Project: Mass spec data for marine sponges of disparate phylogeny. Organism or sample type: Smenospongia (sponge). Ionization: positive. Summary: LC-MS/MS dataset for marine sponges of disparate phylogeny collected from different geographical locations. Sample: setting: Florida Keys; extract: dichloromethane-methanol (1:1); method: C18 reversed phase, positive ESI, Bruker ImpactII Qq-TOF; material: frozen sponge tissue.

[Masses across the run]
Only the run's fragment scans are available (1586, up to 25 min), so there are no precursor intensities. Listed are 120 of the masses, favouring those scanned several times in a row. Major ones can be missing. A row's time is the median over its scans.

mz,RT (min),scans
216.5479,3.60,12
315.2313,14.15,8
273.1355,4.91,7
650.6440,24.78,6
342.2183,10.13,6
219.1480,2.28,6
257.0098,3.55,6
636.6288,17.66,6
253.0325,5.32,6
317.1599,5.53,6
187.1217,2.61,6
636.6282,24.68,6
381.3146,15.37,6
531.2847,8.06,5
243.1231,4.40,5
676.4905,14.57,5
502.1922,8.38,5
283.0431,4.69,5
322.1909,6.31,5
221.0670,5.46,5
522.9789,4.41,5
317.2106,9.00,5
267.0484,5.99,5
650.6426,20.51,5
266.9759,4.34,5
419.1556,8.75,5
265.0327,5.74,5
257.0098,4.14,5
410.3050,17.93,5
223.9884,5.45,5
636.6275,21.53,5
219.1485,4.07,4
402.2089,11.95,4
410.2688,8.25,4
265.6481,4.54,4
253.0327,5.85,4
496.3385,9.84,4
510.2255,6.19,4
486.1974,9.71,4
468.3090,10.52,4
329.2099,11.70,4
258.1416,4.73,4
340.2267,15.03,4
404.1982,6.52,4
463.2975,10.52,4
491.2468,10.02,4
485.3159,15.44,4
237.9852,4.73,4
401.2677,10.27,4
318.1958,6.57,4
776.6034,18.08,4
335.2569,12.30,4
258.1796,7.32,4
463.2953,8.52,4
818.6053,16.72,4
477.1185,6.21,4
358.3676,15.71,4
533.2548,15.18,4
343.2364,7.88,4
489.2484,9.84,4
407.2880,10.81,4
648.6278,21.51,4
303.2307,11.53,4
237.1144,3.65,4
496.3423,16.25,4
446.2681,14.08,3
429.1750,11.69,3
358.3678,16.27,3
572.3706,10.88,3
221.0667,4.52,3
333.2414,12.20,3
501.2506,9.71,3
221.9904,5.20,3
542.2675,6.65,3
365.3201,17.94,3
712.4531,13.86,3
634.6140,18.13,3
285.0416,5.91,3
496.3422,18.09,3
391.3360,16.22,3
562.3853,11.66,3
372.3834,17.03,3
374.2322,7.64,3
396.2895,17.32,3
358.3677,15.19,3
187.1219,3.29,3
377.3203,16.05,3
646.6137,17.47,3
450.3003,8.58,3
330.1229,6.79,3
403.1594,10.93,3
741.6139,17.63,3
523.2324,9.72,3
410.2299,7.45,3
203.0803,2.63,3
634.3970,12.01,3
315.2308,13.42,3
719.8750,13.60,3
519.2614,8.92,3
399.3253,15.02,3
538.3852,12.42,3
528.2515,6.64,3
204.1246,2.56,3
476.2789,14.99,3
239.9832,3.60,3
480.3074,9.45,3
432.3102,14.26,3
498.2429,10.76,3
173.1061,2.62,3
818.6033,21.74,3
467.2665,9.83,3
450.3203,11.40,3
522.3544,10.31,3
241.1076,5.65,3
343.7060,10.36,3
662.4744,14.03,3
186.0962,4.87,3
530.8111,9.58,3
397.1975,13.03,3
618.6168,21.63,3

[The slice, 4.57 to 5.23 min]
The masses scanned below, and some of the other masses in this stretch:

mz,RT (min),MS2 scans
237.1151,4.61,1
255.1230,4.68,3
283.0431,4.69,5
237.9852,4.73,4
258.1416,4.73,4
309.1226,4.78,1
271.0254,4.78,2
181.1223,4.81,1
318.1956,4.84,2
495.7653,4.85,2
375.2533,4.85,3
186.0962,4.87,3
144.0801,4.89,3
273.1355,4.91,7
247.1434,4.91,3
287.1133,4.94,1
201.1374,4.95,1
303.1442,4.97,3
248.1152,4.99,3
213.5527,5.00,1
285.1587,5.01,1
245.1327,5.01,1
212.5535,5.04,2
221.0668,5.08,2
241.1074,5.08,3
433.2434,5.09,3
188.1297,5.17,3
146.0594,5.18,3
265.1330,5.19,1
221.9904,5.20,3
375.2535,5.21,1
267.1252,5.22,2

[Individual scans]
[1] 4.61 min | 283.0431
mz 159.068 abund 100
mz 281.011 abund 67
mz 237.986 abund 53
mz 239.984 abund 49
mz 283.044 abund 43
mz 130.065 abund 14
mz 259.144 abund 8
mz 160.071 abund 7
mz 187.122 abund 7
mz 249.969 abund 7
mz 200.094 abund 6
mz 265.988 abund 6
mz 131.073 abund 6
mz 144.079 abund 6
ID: C12H16BrN2O+; most likely C12H15BrN2O as [M+H]+. No structure assigned.
Peaks: 130.065 C9H8N+ (loss of C3H8BrNO); 144.079 C10H10N+ (loss of C2H6BrNO); 159.068 C10H9NO+•; 187.122 C12H15N2+ (loss of HBrO); 237.986 C10H9BrNO+ (loss of C2H7N); 283.044 C12H16BrN2O+ precursor

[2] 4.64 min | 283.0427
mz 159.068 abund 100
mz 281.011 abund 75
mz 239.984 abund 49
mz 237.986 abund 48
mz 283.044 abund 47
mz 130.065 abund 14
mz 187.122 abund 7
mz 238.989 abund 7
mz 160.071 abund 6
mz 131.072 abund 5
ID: C12H16BrN2O+; most likely C12H15BrN2O as [M+H]+. No structure assigned. Likely class: Indoles and derivatives.
Peaks: 130.065 C9H8N+ (loss of C3H8BrNO); 159.068 C10H9NO+•; 187.122 C12H15N2+ (loss of HBrO); 237.986 C10H9BrNO+ (loss of C2H7N); 283.044 C12H16BrN2O+ precursor

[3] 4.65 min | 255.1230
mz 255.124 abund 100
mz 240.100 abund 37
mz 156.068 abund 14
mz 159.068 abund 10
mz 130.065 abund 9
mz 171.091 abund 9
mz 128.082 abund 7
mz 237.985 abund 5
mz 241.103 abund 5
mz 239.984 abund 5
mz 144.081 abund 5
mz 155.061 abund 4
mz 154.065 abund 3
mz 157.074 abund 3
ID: C14H15N4O+; most likely C14H14N4O as [M+H]+. No structure assigned.
Peaks: 128.082 C5H10N3O+ (loss of C9H5N); 130.065 C9H8N+ (loss of C5H7N3O); 144.081 C10H10N+ (loss of C4H5N3O); 154.065 C11H8N+ (loss of C3H7N3O); 155.061 C10H7N2+ (loss of C4H8N2O); 156.068 C10H8N2+•; 159.068 C10H9NO+•; 171.091 C11H11N2+ (loss of C3H4N2O); 240.100 C13H12N4O+•; 255.124 C14H15N4O+ precursor
Ranked candidates for C14H14N4O [M+H]+: 0.30 [H]N=C1N(C)C(=O)C(=Cc2c[nH]c3ccccc23)N1C; 0.20 CN=C1N=C(O)C(=Cc2c[nH]c3ccccc23)N1C; 0.11 CNc1nc(C=C2C=Nc3ccccc32)c(O)n1C; 0.39 something else

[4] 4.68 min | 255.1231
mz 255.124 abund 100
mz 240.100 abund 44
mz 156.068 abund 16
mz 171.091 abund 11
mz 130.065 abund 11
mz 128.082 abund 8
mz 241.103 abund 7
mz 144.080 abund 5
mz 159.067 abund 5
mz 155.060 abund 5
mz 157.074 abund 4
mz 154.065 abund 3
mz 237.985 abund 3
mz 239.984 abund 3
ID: C14H15N4O+; most likely C14H14N4O as [M+H]+. No structure assigned.
Peaks: 128.082 C5H10N3O+ (loss of C9H5N); 130.065 C9H8N+ (loss of C5H7N3O); 144.080 C10H10N+ (loss of C4H5N3O); 154.065 C11H8N+ (loss of C3H7N3O); 155.060 C10H7N2+ (loss of C4H8N2O); 156.068 C10H8N2+•; 159.067 C10H9NO+•; 171.091 C11H11N2+ (loss of C3H4N2O); 240.100 C13H12N4O+•; 255.124 C14H15N4O+ precursor
Ranked candidates for C14H14N4O [M+H]+: 0.30 [H]N=C1N(C)C(=O)C(=Cc2c[nH]c3ccccc23)N1C; 0.20 CN=C1N=C(O)C(=Cc2c[nH]c3ccccc23)N1C; 0.11 CNc1nc(C=C2C=Nc3ccccc32)c(O)n1C; 0.39 something else

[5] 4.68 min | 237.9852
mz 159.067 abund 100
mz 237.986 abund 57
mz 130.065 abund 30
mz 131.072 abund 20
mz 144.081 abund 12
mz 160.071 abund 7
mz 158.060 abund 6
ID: C10H9BrNO+; most likely C10H8BrNO as [M+H]+. No structure assigned. Likely class: Quinolines and derivatives.
Peaks: 130.065 C9H8N+ (loss of CHBrO); 131.072 C9H9N+•; 158.060 C10H8NO+ (loss of HBr); 159.067 C10H9NO+•; 237.986 C10H9BrNO+ precursor
Ranked candidates for C10H8BrNO [M+H]+: 0.27 Tilbroquinol, Cc1cc(Br)c(O)c2ncccc12; 0.12 2-(bromomethyl)-1H-quinolin-4-one, O=c1cc(CBr)[nH]c2ccccc12; 0.61 something else

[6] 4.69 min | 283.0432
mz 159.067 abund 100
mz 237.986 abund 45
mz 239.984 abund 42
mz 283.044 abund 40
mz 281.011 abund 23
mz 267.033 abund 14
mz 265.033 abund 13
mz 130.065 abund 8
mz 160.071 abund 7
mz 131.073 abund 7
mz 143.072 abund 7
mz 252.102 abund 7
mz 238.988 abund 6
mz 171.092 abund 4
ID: C12H16BrN2O+; most likely C12H15BrN2O as [M+H]+. No structure assigned. Likely class: Indoles and derivatives.
Peaks: 130.065 C9H8N+ (loss of C3H8BrNO); 159.067 C10H9NO+•; 171.092 C11H11N2+; 237.986 C10H9BrNO+ (loss of C2H7N); 265.033 C12H14BrN2+ (loss of H2O); 283.044 C12H16BrN2O+ precursor

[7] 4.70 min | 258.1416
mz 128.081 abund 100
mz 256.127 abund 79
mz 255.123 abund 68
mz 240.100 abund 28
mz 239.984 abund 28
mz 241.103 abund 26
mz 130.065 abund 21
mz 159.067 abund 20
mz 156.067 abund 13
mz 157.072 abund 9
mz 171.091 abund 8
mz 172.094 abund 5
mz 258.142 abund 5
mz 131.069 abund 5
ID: No confident formula. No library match.

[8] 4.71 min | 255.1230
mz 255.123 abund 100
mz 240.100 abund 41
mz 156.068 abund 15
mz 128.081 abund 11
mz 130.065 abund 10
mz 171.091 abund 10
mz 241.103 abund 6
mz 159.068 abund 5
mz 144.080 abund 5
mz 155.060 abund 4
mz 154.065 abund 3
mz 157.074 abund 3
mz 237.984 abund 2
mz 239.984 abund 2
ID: C14H15N4O+; most likely C14H14N4O as [M+H]+. No structure assigned.
Peaks: 128.081 C5H10N3O+ (loss of C9H5N); 130.065 C9H8N+ (loss of C5H7N3O); 144.080 C10H10N+ (loss of C4H5N3O); 154.065 C11H8N+ (loss of C3H7N3O); 155.060 C10H7N2+ (loss of C4H8N2O); 156.068 C10H8N2+•; 159.068 C10H9NO+•; 171.091 C11H11N2+ (loss of C3H4N2O); 240.100 C13H12N4O+•; 255.123 C14H15N4O+ precursor
Ranked candidates for C14H14N4O [M+H]+: 0.30 [H]N=C1N(C)C(=O)C(=Cc2c[nH]c3ccccc23)N1C; 0.20 CN=C1N=C(O)C(=Cc2c[nH]c3ccccc23)N1C; 0.11 CNc1nc(C=C2C=Nc3ccccc32)c(O)n1C; 0.39 something else

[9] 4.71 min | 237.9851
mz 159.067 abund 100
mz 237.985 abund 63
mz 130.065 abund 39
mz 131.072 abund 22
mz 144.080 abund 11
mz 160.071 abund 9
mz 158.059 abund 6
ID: C10H9BrNO+; most likely C10H8BrNO as [M+H]+. No structure assigned.
Peaks: 130.065 C9H8N+ (loss of CHBrO); 131.072 C9H9N+•; 158.059 C10H8NO+ (loss of HBr); 159.067 C10H9NO+•; 237.985 C10H9BrNO+ precursor
Ranked candidates for C10H8BrNO [M+H]+: 0.27 Tilbroquinol, Cc1cc(Br)c(O)c2ncccc12; 0.12 2-(bromomethyl)-1H-quinolin-4-one, O=c1cc(CBr)[nH]c2ccccc12; 0.61 something else

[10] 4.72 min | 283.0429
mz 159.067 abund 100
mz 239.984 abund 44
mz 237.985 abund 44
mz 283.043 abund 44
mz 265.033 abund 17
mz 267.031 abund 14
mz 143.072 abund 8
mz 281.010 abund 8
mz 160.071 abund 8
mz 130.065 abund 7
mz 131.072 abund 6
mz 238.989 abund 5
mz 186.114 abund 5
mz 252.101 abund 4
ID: C12H16BrN2O+; most likely C12H15BrN2O as [M+H]+. No structure assigned.
Peaks: 130.065 C9H8N+ (loss of C3H8BrNO); 159.067 C10H9NO+•; 237.985 C10H9BrNO+ (loss of C2H7N); 265.033 C12H14BrN2+ (loss of H2O); 283.043 C12H16BrN2O+ precursor

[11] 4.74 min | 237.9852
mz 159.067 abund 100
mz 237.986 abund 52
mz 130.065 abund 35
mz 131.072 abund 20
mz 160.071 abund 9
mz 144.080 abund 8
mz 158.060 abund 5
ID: C10H9BrNO+; most likely C10H8BrNO as [M+H]+. No structure assigned.
Peaks: 130.065 C9H8N+ (loss of CHBrO); 131.072 C9H9N+•; 158.060 C10H8NO+ (loss of HBr); 159.067 C10H9NO+•; 237.986 C10H9BrNO+ precursor
Ranked candidates for C10H8BrNO [M+H]+: 0.27 Tilbroquinol, Cc1cc(Br)c(O)c2ncccc12; 0.12 2-(bromomethyl)-1H-quinolin-4-one, O=c1cc(CBr)[nH]c2ccccc12; 0.61 something else

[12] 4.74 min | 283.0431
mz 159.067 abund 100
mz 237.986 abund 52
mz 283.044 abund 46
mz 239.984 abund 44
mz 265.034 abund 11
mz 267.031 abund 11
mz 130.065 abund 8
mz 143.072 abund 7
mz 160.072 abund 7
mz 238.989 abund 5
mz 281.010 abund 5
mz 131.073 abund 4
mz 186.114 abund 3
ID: C12H16BrN2O+; most likely C12H15BrN2O as [M+H]+. No structure assigned. Likely class: Indoles and derivatives.
Peaks: 130.065 C9H8N+ (loss of C3H8BrNO); 159.067 C10H9NO+•; 237.986 C10H9BrNO+ (loss of C2H7N); 265.034 C12H14BrN2+ (loss of H2O); 283.044 C12H16BrN2O+ precursor

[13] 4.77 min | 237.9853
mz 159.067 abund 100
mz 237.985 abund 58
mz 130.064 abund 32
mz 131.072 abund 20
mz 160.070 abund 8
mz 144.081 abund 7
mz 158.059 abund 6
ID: C10H9BrNO+; most likely C10H8BrNO as [M+H]+. No structure assigned.
Peaks: 130.064 C9H8N+ (loss of CHBrO); 131.072 C9H9N+•; 158.059 C10H8NO+ (loss of HBr); 159.067 C10H9NO+•; 237.985 C10H9BrNO+ precursor
Ranked candidates for C10H8BrNO [M+H]+: 0.27 Tilbroquinol, Cc1cc(Br)c(O)c2ncccc12; 0.12 2-(bromomethyl)-1H-quinolin-4-one, O=c1cc(CBr)[nH]c2ccccc12; 0.61 something else

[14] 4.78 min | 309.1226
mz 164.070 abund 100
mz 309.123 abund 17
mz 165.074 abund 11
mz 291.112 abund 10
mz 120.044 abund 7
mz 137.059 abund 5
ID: C18H17N2O3+; most likely C18H16N2O3 as [M+H]+. No structure assigned.
Peaks: 120.044 C7H6NO+ (loss of C11H11NO2); 137.059 C8H9O2+ (loss of C10H8N2O); 164.070 C9H10NO2+ (loss of C9H7NO); 291.112 C18H15N2O2+ (loss of H2O); 309.123 C18H17N2O3+ precursor

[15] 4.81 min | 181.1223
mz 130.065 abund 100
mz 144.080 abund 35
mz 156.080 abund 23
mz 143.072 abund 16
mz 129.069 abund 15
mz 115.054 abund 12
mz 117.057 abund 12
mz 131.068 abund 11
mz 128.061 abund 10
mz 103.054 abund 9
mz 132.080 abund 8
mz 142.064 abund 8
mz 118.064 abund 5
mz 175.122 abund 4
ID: No confident formula. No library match.

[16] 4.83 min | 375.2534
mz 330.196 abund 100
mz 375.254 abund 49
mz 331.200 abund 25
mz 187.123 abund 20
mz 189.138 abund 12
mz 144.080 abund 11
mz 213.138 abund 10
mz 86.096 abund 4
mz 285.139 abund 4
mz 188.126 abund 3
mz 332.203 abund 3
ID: C24H31N4+; most likely C24H30N4 as [M+H]+. No structure assigned.
Peaks: 144.080 C10H10N+; 187.123 C12H15N2+ (loss of C12H16N2); 189.138 C12H17N2+ (loss of C12H14N2); 213.138 C14H17N2+ (loss of C10H14N2); 330.196 C22H24N3+ (loss of C2H7N); 375.254 C24H31N4+ precursor
Ranked candidates for C24H30N4 [M+H]+: 0.06 CN(C)CCc1cn(C23CCN(C)C2N(C)c2ccccc23)c2ccccc12 (in silico); 0.06 CN(C)CCc1c(-c2[nH]c3ccccc3c2CCN(C)C)[nH]c2ccccc12; 0.04 CN(C)Cc1cccc2[nH]cc(CCN(C)CCc3c[nH]c4ccccc34)c12; 0.03 CN(C)CCc1cn(-c2cccc3[nH]cc(CCN(C)C)c23)c2ccccc12 (in silico); 0.81 something else

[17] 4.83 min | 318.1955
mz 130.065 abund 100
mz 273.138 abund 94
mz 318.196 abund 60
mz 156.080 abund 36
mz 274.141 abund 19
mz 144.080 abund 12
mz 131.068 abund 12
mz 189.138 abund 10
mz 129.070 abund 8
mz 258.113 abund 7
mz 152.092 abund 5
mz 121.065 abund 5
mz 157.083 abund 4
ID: Ion formula C21H24N3+; adduct and structure open.
Peaks: 129.070 C10H9+ (loss of C11H15N3); 130.065 C9H8N+ (loss of C12H16N2); 144.080 C10H10N+ (loss of C11H14N2); 156.080 C11H10N+ (loss of C10H14N2); 189.138 C12H17N2+ (loss of C9H7N); 273.138 C19H17N2+ (loss of C2H7N); 318.196 C21H24N3+ precursor

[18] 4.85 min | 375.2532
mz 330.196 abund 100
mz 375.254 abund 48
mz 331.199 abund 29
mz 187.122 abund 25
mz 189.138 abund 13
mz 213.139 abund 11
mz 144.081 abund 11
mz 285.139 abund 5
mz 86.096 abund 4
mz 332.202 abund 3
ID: C24H31N4+; most likely C24H30N4 as [M+H]+. No structure assigned. Likely class: Indoles and derivatives.
Peaks: 144.081 C10H10N+; 187.122 C12H15N2+ (loss of C12H16N2); 189.138 C12H17N2+ (loss of C12H14N2); 213.139 C14H17N2+ (loss of C10H14N2); 330.196 C22H24N3+ (loss of C2H7N); 375.254 C24H31N4+ precursor
Ranked candidates for C24H30N4 [M+H]+: 0.06 CN(C)CCc1cn(C23CCN(C)C2N(C)c2ccccc23)c2ccccc12 (in silico); 0.06 CN(C)CCc1c(-c2[nH]c3ccccc3c2CCN(C)C)[nH]c2ccccc12; 0.04 CN(C)Cc1cccc2[nH]cc(CCN(C)CCc3c[nH]c4ccccc34)c12; 0.03 CN(C)CCc1cn(-c2cccc3[nH]cc(CCN(C)C)c23)c2ccccc12 (in silico); 0.81 something else

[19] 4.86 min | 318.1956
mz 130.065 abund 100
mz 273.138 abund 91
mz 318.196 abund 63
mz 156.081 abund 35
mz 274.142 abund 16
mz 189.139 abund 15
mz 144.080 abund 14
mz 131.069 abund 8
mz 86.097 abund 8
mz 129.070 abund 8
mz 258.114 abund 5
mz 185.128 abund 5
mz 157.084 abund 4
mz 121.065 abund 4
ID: Ion formula C21H24N3+; adduct and structure open.
Peaks: 86.097 C5H12N+; 129.070 C10H9+ (loss of C11H15N3); 130.065 C9H8N+ (loss of C12H16N2); 144.080 C10H10N+ (loss of C11H14N2); 156.081 C11H10N+ (loss of C10H14N2); 189.139 C12H17N2+ (loss of C9H7N); 273.138 C19H17N2+ (loss of C2H7N); 318.196 C21H24N3+ precursor

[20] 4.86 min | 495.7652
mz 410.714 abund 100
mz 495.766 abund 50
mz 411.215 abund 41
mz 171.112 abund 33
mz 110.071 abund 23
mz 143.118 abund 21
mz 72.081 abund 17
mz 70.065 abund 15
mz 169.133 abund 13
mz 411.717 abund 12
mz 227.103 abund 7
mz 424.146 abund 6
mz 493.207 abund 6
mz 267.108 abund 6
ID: Fragments with one fitting formula: 169.133 C9H17N2O+, 143.118 C7H15N2O+, 72.081 C4H10N+, 70.065 C4H8N+. No confident formula. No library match.

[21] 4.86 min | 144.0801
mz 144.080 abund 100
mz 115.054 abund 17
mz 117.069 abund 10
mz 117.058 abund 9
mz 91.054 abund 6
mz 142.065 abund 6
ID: Ion formula C10H10N+; adduct and structure open.
Peaks: 91.054 C7H7+ (loss of C3H3N); 115.054 C9H7+ (loss of CH3N); 117.058 C8H7N+•; 117.069 C9H9+ (loss of HCN); 144.080 C10H10N+ precursor

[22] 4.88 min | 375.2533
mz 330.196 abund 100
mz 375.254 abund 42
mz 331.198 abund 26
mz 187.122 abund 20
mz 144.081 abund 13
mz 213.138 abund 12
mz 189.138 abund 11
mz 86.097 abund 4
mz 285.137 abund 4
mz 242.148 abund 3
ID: C24H31N4+; most likely C24H30N4 as [M+H]+. No structure assigned. Likely class: Indoles and derivatives.
Peaks: 144.081 C10H10N+; 187.122 C12H15N2+ (loss of C12H16N2); 189.138 C12H17N2+ (loss of C12H14N2); 213.138 C14H17N2+ (loss of C10H14N2); 330.196 C22H24N3+ (loss of C2H7N); 375.254 C24H31N4+ precursor
Ranked candidates for C24H30N4 [M+H]+: 0.06 CN(C)CCc1cn(C23CCN(C)C2N(C)c2ccccc23)c2ccccc12 (in silico); 0.06 CN(C)CCc1c(-c2[nH]c3ccccc3c2CCN(C)C)[nH]c2ccccc12; 0.04 CN(C)Cc1cccc2[nH]cc(CCN(C)CCc3c[nH]c4ccccc34)c12; 0.03 CN(C)CCc1cn(-c2cccc3[nH]cc(CCN(C)C)c23)c2ccccc12 (in silico); 0.81 something else

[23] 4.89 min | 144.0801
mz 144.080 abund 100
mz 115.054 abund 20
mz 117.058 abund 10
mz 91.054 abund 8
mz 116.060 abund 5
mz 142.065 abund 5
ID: Ion formula C10H10N+; adduct and structure open. Likely class: Indoles and derivatives.
Peaks: 91.054 C7H7+ (loss of C3H3N); 115.054 C9H7+ (loss of CH3N); 117.058 C8H7N+•; 144.080 C10H10N+ precursor

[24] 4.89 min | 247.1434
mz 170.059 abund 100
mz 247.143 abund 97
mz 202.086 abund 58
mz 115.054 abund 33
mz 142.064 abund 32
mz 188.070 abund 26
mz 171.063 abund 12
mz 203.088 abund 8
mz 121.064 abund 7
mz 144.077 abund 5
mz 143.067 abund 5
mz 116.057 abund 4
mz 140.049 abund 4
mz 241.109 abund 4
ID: Ion formula C14H19N2O2+; adduct and structure open.
Peaks: 115.054 C9H7+ (loss of C5H12N2O2); 121.064 C8H9O+ (loss of C6H10N2O); 142.064 C10H8N+ (loss of C4H11NO2); 170.059 C11H8NO+; 188.070 C11H10NO2+ (loss of C3H9N); 202.086 C12H12NO2+ (loss of C2H7N); 247.143 C14H19N2O2+ precursor

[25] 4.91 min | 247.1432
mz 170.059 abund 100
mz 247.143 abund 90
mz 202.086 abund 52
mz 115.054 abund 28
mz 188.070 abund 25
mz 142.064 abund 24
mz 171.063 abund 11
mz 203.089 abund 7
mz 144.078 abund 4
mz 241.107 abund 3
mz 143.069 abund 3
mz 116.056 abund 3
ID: Ion formula C14H19N2O2+; adduct and structure open.
Peaks: 115.054 C9H7+ (loss of C5H12N2O2); 142.064 C10H8N+ (loss of C4H11NO2); 170.059 C11H8NO+; 188.070 C11H10NO2+ (loss of C3H9N); 202.086 C12H12NO2+ (loss of C2H7N); 247.143 C14H19N2O2+ precursor

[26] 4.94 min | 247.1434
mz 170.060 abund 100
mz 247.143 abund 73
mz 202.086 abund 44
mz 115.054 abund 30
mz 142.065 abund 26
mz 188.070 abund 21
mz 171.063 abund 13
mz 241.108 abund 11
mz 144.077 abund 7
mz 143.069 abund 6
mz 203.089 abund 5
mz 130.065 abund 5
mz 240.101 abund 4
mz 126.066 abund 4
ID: Ion formula C14H19N2O2+; adduct and structure open.
Peaks: 115.054 C9H7+ (loss of C5H12N2O2); 130.065 C9H8N+ (loss of C5H11NO2); 142.065 C10H8N+ (loss of C4H11NO2); 170.060 C11H8NO+; 188.070 C11H10NO2+ (loss of C3H9N); 202.086 C12H12NO2+ (loss of C2H7N); 247.143 C14H19N2O2+ precursor

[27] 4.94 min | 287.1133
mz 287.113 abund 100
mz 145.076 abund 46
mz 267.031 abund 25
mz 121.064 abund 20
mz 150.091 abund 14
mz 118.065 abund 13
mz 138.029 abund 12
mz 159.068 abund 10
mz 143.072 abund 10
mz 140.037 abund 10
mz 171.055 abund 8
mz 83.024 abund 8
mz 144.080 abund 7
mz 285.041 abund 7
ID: Ion formula probably C14H15N4O3+.
Peaks: 83.024 C3H3N2O+; 118.065 C8H8N+ (loss of C6H7N3O3); 121.064 C8H9O+ (loss of C6H6N4O2); 138.029 C5H4N3O2+ (loss of C9H11NO); 143.072 C10H9N+•; 144.080 C10H10N+ (loss of C4H5N3O3); 145.076 C9H9N2+ (loss of C5H6N2O3); 150.091 C9H12NO+ (loss of C5H3N3O2); 159.068 C10H9NO+•; 171.055 C10H7N2O+ (loss of C4H8N2O2); 287.113 C14H15N4O3+ precursor

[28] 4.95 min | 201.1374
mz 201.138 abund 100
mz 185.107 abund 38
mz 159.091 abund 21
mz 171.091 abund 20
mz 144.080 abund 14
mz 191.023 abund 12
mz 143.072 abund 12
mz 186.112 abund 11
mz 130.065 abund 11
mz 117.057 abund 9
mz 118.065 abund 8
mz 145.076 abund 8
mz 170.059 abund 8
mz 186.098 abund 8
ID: Ion formula C13H17N2+; adduct and structure open.
Peaks: 117.057 C8H7N+•; 118.065 C8H8N+ (loss of C5H9N); 130.065 C9H8N+ (loss of C4H9N); 143.072 C10H9N+•; 144.080 C10H10N+ (loss of C3H7N); 145.076 C9H9N2+ (loss of C4H8); 159.091 C10H11N2+ (loss of C3H6); 171.091 C11H11N2+ (loss of C2H6); 185.107 C12H13N2+ (loss of CH4); 201.138 C13H17N2+ precursor

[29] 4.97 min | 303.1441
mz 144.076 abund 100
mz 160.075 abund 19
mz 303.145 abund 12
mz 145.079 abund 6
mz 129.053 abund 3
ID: Ranked ion formulas (unconfirmed): C15H19N4O3+ 0.54. If right, neutral C15H18N4O3, [M+H]+. Assuming C15H19N4O3+: fragments: 160.075 C10H10NO+, 144.076 C5H10N3O2+. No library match.

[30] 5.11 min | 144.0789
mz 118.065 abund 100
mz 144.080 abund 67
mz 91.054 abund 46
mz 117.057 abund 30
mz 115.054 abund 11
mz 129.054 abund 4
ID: Ion formula C10H10N+; adduct and structure open.
Peaks: 91.054 C7H7+ (loss of C3H3N); 115.054 C9H7+ (loss of CH3N); 117.057 C8H7N+•; 118.065 C8H8N+ (loss of C2H2); 144.080 C10H10N+ precursor

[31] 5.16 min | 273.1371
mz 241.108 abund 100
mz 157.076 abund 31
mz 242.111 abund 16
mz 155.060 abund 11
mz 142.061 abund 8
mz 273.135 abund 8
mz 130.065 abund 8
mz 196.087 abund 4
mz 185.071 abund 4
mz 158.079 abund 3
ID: Fragments with one fitting formula: 157.076 C10H9N2+, 130.065 C9H8N+. No confident formula. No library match.

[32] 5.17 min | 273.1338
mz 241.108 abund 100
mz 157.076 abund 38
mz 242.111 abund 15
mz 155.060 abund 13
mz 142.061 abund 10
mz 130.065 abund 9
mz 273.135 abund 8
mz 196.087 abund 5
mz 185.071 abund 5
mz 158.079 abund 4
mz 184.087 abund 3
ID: Ion formula probably C14H17N4O2+. This ion alone may not settle the call.
Peaks: 130.065 C9H8N+ (loss of C5H9N3O2); 142.061 C5H8N3O2+ (loss of C9H9N); 155.060 C10H7N2+ (loss of C4H10N2O2); 157.076 C10H9N2+ (loss of C4H8N2O2); 185.071 C11H9N2O+ (loss of C3H8N2O); 196.087 C12H10N3+ (loss of C2H7NO2); 241.108 C13H13N4O+ (loss of CH4O); 273.135 C14H17N4O2+ precursor

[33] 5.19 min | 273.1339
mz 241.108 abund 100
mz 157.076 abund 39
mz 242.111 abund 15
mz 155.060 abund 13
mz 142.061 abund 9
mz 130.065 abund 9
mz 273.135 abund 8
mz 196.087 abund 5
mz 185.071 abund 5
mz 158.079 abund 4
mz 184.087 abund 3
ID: Ion formula probably C14H17N4O2+. This ion alone may not settle the call.
Peaks: 130.065 C9H8N+ (loss of C5H9N3O2); 142.061 C5H8N3O2+ (loss of C9H9N); 155.060 C10H7N2+ (loss of C4H10N2O2); 157.076 C10H9N2+ (loss of C4H8N2O2); 185.071 C11H9N2O+ (loss of C3H8N2O); 196.087 C12H10N3+ (loss of C2H7NO2); 241.108 C13H13N4O+ (loss of CH4O); 273.135 C14H17N4O2+ precursor

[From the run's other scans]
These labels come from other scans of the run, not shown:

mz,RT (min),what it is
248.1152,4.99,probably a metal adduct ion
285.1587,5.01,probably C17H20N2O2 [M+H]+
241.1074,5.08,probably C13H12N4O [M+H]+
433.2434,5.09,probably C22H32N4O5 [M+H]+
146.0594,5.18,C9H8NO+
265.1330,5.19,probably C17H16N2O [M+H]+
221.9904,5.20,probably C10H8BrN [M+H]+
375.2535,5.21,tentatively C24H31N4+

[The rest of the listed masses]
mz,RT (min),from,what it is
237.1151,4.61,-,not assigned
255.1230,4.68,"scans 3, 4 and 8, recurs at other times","probably C14H14N4O [M+H]+ (perhaps background, or a peak's tail)"
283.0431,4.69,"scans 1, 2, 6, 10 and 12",probably C12H15BrN2O [M+H]+
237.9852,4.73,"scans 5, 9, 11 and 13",probably C10H8BrNO [M+H]+
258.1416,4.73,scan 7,not assigned
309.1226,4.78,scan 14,probably C18H16N2O3 [M+H]+
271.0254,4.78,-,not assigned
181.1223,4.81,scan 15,not assigned
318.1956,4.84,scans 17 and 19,C21H24N3+
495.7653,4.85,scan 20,not assigned
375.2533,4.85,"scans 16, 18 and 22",probably C24H30N4 [M+H]+
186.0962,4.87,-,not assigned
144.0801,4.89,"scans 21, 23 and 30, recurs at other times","C10H10N+ (perhaps background, or a peak's tail)"
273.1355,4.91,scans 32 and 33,tentatively C14H17N4O2+
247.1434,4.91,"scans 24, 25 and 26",C14H19N2O2+
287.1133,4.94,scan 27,tentatively C14H15N4O3+
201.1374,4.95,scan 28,C13H17N2+
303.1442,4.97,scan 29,not assigned
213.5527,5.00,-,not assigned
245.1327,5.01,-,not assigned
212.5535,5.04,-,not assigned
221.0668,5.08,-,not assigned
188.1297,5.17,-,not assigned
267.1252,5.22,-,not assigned